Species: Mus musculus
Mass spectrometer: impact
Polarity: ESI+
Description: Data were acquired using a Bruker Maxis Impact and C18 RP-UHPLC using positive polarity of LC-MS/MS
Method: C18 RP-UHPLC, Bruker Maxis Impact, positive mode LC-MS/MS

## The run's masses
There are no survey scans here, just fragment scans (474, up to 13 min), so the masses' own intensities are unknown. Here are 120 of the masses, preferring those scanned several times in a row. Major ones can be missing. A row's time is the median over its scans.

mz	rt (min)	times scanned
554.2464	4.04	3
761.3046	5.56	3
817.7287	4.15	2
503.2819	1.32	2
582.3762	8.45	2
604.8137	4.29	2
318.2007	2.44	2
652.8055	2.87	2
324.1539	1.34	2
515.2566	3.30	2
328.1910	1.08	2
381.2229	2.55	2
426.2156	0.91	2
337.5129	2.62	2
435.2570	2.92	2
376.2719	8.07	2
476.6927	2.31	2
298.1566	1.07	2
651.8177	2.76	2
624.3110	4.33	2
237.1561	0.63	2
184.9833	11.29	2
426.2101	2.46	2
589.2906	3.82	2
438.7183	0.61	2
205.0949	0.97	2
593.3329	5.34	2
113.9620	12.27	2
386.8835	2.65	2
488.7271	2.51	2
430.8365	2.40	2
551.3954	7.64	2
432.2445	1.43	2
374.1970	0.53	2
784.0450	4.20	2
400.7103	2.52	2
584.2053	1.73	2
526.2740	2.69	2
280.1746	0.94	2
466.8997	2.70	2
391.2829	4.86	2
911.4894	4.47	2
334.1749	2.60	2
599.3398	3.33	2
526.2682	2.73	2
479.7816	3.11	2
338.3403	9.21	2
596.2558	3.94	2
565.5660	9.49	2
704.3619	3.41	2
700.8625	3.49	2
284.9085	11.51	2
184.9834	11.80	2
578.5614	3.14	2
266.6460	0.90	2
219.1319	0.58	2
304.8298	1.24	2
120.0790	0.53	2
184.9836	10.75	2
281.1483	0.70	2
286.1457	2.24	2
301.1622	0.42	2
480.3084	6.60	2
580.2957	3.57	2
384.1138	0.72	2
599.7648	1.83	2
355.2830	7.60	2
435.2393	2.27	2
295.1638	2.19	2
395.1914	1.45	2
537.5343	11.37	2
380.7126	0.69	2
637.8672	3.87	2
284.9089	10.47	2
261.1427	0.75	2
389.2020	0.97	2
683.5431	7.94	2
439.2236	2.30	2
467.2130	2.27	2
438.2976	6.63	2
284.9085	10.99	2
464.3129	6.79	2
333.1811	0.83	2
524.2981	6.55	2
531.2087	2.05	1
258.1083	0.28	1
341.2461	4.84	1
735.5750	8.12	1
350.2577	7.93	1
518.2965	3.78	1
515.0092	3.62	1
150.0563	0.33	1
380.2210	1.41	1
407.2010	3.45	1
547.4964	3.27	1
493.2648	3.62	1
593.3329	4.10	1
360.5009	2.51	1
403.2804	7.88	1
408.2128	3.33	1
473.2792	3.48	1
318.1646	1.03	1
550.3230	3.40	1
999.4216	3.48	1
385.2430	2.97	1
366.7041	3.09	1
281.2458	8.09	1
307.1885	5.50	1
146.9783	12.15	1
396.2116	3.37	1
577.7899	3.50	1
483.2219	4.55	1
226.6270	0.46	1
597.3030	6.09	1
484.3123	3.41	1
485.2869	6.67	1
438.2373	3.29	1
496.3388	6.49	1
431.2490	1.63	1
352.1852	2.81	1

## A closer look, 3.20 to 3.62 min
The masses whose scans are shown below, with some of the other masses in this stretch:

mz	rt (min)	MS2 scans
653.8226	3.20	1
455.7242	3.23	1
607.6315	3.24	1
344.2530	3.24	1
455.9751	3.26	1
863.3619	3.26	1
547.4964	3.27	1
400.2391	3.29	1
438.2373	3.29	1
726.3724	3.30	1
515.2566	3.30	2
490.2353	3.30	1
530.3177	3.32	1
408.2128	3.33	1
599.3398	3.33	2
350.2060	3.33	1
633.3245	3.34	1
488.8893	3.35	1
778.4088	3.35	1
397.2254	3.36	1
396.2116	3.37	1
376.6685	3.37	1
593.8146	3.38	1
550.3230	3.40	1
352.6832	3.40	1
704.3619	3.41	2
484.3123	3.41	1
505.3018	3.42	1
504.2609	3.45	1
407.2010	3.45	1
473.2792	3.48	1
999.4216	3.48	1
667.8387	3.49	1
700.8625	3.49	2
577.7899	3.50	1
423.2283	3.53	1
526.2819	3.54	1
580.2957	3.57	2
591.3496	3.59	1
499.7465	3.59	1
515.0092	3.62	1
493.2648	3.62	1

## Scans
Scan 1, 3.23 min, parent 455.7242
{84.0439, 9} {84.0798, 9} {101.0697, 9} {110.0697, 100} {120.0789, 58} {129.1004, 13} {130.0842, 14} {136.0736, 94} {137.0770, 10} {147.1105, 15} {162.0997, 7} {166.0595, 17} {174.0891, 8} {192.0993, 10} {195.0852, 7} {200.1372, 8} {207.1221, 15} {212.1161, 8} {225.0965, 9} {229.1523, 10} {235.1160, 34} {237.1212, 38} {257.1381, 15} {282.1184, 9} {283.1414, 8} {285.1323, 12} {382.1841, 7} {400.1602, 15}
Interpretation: Low-mass fragments fit 147.1105 C6H15N2O2+, 101.0697 C4H9N2O+, 84.0798 C5H10N+, 84.0439 C4H6NO+. Formula: undetermined. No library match.

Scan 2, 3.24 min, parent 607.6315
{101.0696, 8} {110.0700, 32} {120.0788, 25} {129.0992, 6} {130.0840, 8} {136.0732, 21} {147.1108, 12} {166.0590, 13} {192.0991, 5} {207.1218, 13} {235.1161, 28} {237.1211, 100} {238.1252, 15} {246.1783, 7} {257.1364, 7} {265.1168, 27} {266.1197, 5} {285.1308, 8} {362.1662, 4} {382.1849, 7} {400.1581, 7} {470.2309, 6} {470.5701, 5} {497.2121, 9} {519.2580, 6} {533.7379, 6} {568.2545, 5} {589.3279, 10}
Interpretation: Low-mass fragments fit 147.1108 C6H15N2O2+, 101.0696 C4H9N2O+. Formula: undetermined. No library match.

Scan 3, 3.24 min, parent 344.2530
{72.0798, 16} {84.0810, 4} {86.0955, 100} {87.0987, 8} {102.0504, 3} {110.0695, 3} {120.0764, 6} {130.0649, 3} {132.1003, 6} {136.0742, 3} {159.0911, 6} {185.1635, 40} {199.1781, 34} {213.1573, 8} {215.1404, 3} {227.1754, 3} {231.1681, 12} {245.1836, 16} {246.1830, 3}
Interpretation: Tentatively Val-Leu-Ile, CCC(C)C(NC(=O)C(CC(C)C)NC(=O)C(N)C(C)C)C(=O)O or a related isomer (C17H33N3O4, [M+H]+). Likely class: Polypeptides.
Peak formulas, by exact mass:
72.0798 C4H10N+
86.0955 C5H12N+
132.1003 C6H14NO2+
159.0911 C10H11N2+
185.1635 C10H21N2O+
199.1781 C11H23N2O+
213.1573 C11H21N2O2+
231.1681 C11H23N2O3+
245.1836 C12H25N2O3+

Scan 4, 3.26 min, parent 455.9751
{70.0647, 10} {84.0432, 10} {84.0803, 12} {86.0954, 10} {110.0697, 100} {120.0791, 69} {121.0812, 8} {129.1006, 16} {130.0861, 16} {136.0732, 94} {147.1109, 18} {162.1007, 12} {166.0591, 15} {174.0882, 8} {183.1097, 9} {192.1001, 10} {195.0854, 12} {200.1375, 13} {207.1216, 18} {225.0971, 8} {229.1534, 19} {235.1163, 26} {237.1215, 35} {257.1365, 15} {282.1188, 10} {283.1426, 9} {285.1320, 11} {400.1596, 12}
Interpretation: Low-mass fragments fit 130.0861 C6H12NO2+, 86.0954 C5H12N+, 84.0803 C5H10N+, 70.0647 C4H8N+. Formula: undetermined. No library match.

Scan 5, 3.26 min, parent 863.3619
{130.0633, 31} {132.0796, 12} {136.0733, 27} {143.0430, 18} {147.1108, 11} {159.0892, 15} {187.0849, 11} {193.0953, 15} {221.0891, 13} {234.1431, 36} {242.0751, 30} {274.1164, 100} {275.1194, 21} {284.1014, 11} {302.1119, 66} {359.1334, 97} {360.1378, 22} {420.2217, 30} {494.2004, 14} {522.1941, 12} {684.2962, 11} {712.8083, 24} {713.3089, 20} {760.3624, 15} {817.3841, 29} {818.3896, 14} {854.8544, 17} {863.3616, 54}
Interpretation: Low-mass fragments fit 143.0430 C5H7N2O3+, 132.0796 C9H10N+. Formula: undetermined. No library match.

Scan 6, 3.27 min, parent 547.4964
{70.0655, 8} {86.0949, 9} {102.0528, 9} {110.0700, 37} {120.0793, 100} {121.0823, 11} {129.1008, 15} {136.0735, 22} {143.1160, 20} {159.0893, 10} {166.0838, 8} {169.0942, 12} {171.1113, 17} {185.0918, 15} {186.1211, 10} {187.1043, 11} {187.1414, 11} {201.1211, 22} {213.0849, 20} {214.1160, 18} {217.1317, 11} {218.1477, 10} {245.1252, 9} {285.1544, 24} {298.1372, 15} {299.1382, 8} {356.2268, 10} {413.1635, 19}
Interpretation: Low-mass fragments fit 102.0528 C4H8NO2+, 86.0949 C5H12N+, 70.0655 C4H8N+. Formula: undetermined. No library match.

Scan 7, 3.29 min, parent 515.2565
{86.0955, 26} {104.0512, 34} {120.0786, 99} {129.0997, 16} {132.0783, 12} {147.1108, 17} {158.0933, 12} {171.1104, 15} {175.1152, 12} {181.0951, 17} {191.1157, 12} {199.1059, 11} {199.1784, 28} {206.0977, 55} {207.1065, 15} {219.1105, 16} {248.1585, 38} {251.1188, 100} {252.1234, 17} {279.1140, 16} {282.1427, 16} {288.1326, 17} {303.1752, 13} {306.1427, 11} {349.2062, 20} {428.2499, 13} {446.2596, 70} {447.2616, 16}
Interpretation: Low-mass fragments fit 86.0955 C5H12N+. Formula: undetermined. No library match.

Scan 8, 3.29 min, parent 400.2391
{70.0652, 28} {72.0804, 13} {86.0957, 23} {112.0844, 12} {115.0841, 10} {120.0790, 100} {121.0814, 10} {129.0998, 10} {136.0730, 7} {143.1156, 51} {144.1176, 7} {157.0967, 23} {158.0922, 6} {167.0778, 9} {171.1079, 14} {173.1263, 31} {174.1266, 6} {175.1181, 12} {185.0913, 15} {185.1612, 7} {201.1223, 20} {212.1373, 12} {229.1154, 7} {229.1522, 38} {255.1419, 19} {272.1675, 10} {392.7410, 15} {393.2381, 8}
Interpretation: Low-mass fragments fit 174.1266 C12H16N+, 115.0841 C5H11N2O+, 86.0957 C5H12N+, 72.0804 C4H10N+, 70.0652 C4H8N+. Formula: undetermined. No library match.

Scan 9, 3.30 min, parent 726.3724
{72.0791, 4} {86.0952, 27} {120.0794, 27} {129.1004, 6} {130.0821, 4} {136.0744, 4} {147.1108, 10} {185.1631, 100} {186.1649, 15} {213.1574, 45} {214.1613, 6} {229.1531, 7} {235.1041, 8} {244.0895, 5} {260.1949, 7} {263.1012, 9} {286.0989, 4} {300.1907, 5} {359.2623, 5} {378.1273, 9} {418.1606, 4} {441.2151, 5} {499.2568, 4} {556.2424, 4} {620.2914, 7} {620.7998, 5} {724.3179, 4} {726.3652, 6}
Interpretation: Low-mass fragments fit 86.0952 C5H12N+. Formula: undetermined. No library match.

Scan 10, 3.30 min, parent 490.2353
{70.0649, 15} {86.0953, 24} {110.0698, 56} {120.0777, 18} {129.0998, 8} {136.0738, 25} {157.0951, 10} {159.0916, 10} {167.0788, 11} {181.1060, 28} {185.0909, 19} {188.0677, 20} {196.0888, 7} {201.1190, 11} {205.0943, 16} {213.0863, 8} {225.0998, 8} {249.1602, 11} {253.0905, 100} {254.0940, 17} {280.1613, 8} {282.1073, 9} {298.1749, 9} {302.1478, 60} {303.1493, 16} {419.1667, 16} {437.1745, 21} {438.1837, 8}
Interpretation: Low-mass fragments fit 86.0953 C5H12N+, 70.0649 C4H8N+. Formula: undetermined. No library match.

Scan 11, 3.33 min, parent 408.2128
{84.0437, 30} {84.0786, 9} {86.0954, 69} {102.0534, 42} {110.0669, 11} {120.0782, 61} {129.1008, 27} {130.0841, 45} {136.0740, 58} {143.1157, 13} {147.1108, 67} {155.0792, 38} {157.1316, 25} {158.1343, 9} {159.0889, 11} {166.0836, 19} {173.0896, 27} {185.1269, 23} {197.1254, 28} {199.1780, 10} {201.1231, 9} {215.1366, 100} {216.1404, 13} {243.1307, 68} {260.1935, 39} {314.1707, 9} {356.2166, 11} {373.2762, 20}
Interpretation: Likely formula C20H29N3O6 ([M+H]+, ion C20H30N3O6+).
Peak formulas, by exact mass:
84.0437 C4H6NO+
84.0786 C5H10N+
86.0954 C5H12N+
102.0534 C4H8NO2+
130.0841 C6H12NO2+
136.0740 C8H10NO+
143.1157 C7H15N2O+
147.1108 C6H15N2O2+
155.0792 C7H11N2O2+
157.1316 C8H17N2O+
159.0889 C10H11N2+
166.0836 C9H12NO2+
173.0896 C7H13N2O3+
185.1269 C9H17N2O2+
197.1254 C10H17N2O2+
199.1780 C11H23N2O+
215.1366 C10H19N2O3+
243.1307 C11H19N2O4+
260.1935 C12H26N3O3+
314.1707 C19H24NO3+
Chance of each structure for C20H29N3O6 [M+H]+:
Glu-Ile-Phe, CCC(C)C(NC(=O)C(N)CCC(=O)O)C(=O)NC(Cc1ccccc1)C(=O)O (15%)
Glu-Leu-Phe, CC(C)CC(NC(=O)C(N)CCC(=O)O)C(=O)NC(Cc1ccccc1)C(=O)O (12%)
none of these (73%)

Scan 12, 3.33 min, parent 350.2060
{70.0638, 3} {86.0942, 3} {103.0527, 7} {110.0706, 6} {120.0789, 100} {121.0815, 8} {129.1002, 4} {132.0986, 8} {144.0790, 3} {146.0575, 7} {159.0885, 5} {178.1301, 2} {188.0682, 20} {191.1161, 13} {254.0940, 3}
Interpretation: Tentatively Ala-Phe-Leu, CC(C)CC(NC(=O)C(Cc1ccccc1)NC(=O)C(C)N)C(=O)O or a related isomer (C18H27N3O4, [M+H]+).
Peak formulas, by exact mass:
103.0527 C8H7+
110.0706 C5H8N3+
146.0575 C9H8NO+
188.0682 C11H10NO2+
191.1161 C11H15N2O+
Chance of each structure for C18H27N3O4 [M+H]+:
Ala-Phe-Leu, CC(C)CC(NC(=O)C(Cc1ccccc1)NC(=O)C(C)N)C(=O)O (6%)
Ala-Phe-Ile, CCC(C)C(NC(=O)C(Cc1ccccc1)NC(=O)C(C)N)C(=O)O (4%)
none of these (90%)

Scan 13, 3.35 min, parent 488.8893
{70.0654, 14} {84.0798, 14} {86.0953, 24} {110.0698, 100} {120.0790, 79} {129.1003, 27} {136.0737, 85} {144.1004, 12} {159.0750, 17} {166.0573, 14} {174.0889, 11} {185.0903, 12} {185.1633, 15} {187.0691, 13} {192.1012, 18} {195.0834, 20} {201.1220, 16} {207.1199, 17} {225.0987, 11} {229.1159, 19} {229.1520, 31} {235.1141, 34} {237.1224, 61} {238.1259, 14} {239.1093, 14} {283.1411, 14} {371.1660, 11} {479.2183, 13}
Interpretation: Low-mass fragments fit 86.0953 C5H12N+, 84.0798 C5H10N+, 70.0654 C4H8N+. Formula: undetermined. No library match.

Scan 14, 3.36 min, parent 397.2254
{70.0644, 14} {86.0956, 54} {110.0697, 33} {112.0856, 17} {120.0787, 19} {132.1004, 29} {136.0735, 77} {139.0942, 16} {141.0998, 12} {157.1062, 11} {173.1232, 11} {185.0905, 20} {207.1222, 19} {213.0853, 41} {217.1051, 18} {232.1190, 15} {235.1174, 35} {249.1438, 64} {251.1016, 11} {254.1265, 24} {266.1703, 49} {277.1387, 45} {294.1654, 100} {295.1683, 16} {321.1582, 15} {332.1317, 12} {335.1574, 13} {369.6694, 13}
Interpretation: Low-mass fragments fit 86.0956 C5H12N+, 70.0644 C4H8N+. Formula: undetermined. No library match.

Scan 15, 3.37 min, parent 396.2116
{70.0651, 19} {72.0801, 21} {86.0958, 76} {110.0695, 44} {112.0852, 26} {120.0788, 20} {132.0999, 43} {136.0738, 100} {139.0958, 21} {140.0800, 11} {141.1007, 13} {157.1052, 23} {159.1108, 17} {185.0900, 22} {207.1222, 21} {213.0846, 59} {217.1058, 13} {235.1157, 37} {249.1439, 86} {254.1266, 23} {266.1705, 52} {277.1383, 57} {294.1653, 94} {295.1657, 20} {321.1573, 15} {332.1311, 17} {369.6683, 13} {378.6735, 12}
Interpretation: Best ion formula, uncertain: C19H30N3O6+.
Peak formulas, by exact mass:
70.0651 C4H8N+
72.0801 C4H10N+
86.0958 C5H12N+
110.0695 C5H8N3+
112.0852 C5H10N3+
132.0999 C6H14NO2+
136.0738 C8H10NO+
140.0800 C6H10N3O+
141.1007 C7H13N2O+
159.1108 C7H15N2O2+
185.0900 C8H13N2O3+
207.1222 C9H19O5+
213.0846 C9H13N2O4+
217.1058 C10H17O5+
235.1157 C10H19O6+

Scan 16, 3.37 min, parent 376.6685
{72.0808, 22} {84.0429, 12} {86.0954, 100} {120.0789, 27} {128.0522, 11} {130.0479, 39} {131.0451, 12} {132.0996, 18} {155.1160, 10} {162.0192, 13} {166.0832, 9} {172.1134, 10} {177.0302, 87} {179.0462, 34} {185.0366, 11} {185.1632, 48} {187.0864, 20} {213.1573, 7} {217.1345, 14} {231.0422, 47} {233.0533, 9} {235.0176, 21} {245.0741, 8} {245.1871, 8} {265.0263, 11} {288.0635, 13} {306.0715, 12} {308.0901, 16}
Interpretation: Low-mass fragments fit 86.0954 C5H12N+, 72.0808 C4H10N+. Formula: undetermined. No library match.

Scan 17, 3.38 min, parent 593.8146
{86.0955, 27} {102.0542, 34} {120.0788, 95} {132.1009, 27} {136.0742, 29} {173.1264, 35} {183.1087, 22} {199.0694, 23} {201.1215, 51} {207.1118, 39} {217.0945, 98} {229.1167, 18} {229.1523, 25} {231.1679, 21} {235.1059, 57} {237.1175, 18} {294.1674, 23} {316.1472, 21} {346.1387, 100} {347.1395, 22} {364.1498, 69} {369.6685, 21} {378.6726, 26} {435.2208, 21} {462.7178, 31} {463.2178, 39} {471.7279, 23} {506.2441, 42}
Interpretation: Low-mass fragments fit 102.0542 C4H8NO2+, 86.0955 C5H12N+. Formula: undetermined. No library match.

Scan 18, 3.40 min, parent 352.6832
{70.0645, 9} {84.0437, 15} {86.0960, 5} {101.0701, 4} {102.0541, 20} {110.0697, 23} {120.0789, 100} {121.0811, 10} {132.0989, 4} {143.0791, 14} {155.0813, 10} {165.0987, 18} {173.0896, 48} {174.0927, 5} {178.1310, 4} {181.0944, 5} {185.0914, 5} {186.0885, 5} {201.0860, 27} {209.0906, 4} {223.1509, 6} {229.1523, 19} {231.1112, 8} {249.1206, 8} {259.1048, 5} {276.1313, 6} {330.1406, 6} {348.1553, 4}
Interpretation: Low-mass fragments fit 102.0541 C4H8NO2+, 84.0437 C4H6NO+, 70.0645 C4H8N+. Formula: undetermined. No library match.

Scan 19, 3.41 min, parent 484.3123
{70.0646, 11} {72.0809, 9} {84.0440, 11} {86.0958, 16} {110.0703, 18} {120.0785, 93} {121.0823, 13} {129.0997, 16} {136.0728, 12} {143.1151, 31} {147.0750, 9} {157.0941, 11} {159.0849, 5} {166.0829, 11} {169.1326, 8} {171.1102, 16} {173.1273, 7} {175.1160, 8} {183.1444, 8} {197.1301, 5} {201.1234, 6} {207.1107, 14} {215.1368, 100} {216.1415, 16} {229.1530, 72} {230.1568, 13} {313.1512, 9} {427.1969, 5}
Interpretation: Likely formula C23H41N5O6 ([M+H]+, ion C23H42N5O6+). Likely class: Polypeptides. A better scan would help confirm this.
Peak formulas, by exact mass:
70.0646 C4H8N+
72.0809 C4H10N+
84.0440 C4H6NO+
86.0958 C5H12N+
110.0703 C5H8N3+
147.0750 C5H11N2O3+
159.0849 C5H11N4O2+
169.1326 C9H17N2O+
171.1102 C8H15N2O2+
173.1273 C8H17N2O2+
175.1160 C6H15N4O2+
197.1301 C15H17+
207.1107 C11H15N2O2+
215.1368 C10H19N2O3+
229.1530 C11H21N2O3+

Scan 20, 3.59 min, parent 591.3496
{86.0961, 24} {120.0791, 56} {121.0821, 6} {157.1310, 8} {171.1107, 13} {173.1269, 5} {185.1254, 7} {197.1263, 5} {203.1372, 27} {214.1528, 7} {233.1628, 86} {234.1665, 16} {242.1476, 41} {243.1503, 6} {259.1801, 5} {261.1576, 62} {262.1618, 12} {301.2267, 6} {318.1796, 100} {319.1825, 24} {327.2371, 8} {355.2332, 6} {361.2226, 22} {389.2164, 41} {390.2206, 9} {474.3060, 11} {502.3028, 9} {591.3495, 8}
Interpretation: Likely formula C29H46N6O7 ([M+H]+, ion C29H47N6O7+). Likely class: Polypeptides.
Peak formulas, by exact mass:
86.0961 C5H12N+
157.1310 C8H17N2O+
171.1107 C8H15N2O2+
173.1269 C8H17N2O2+
197.1263 C10H17N2O2+
203.1372 C9H19N2O3+
214.1528 C10H20N3O2+
233.1628 C14H21N2O+
242.1476 C11H20N3O3+
259.1801 C16H23N2O+
261.1576 C15H21N2O2+
301.2267 C19H29N2O+
361.2226 C19H29N4O3+
389.2164 C20H29N4O4+
591.3495 C29H47N6O7+ precursor

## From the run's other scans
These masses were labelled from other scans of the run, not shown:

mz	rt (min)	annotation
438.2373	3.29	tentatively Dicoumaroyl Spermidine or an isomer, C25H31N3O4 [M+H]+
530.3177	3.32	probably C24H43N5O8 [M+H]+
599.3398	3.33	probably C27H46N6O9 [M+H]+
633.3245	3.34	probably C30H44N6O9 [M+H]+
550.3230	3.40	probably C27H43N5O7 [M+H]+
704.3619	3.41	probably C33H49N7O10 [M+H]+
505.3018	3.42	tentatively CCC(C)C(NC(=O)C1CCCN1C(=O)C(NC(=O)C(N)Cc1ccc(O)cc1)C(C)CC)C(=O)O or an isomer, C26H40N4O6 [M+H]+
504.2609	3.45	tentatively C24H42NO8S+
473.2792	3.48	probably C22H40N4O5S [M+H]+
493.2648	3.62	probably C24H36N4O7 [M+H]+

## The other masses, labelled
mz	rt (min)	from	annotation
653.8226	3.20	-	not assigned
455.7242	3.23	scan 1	not assigned
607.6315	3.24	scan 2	not assigned
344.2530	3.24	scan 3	tentatively Val-Leu-Ile or an isomer, C17H33N3O4 [M+H]+
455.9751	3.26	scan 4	not assigned
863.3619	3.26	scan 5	not assigned
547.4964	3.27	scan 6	not assigned
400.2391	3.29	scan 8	not assigned
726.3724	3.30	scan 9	not assigned
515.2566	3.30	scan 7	not assigned
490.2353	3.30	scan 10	not assigned
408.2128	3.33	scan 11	probably C20H29N3O6 [M+H]+
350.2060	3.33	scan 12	tentatively Ala-Phe-Leu or an isomer, C18H27N3O4 [M+H]+
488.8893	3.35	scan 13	not assigned
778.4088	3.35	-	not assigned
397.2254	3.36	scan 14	not assigned
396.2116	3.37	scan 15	tentatively C19H30N3O6+
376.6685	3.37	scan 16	not assigned
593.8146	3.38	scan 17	not assigned
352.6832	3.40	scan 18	not assigned
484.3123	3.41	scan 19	probably C23H41N5O6 [M+H]+
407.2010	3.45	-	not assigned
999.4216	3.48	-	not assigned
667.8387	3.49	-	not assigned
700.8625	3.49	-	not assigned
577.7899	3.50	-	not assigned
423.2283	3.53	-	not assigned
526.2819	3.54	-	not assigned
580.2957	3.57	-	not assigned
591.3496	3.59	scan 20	probably C29H46N6O7 [M+H]+
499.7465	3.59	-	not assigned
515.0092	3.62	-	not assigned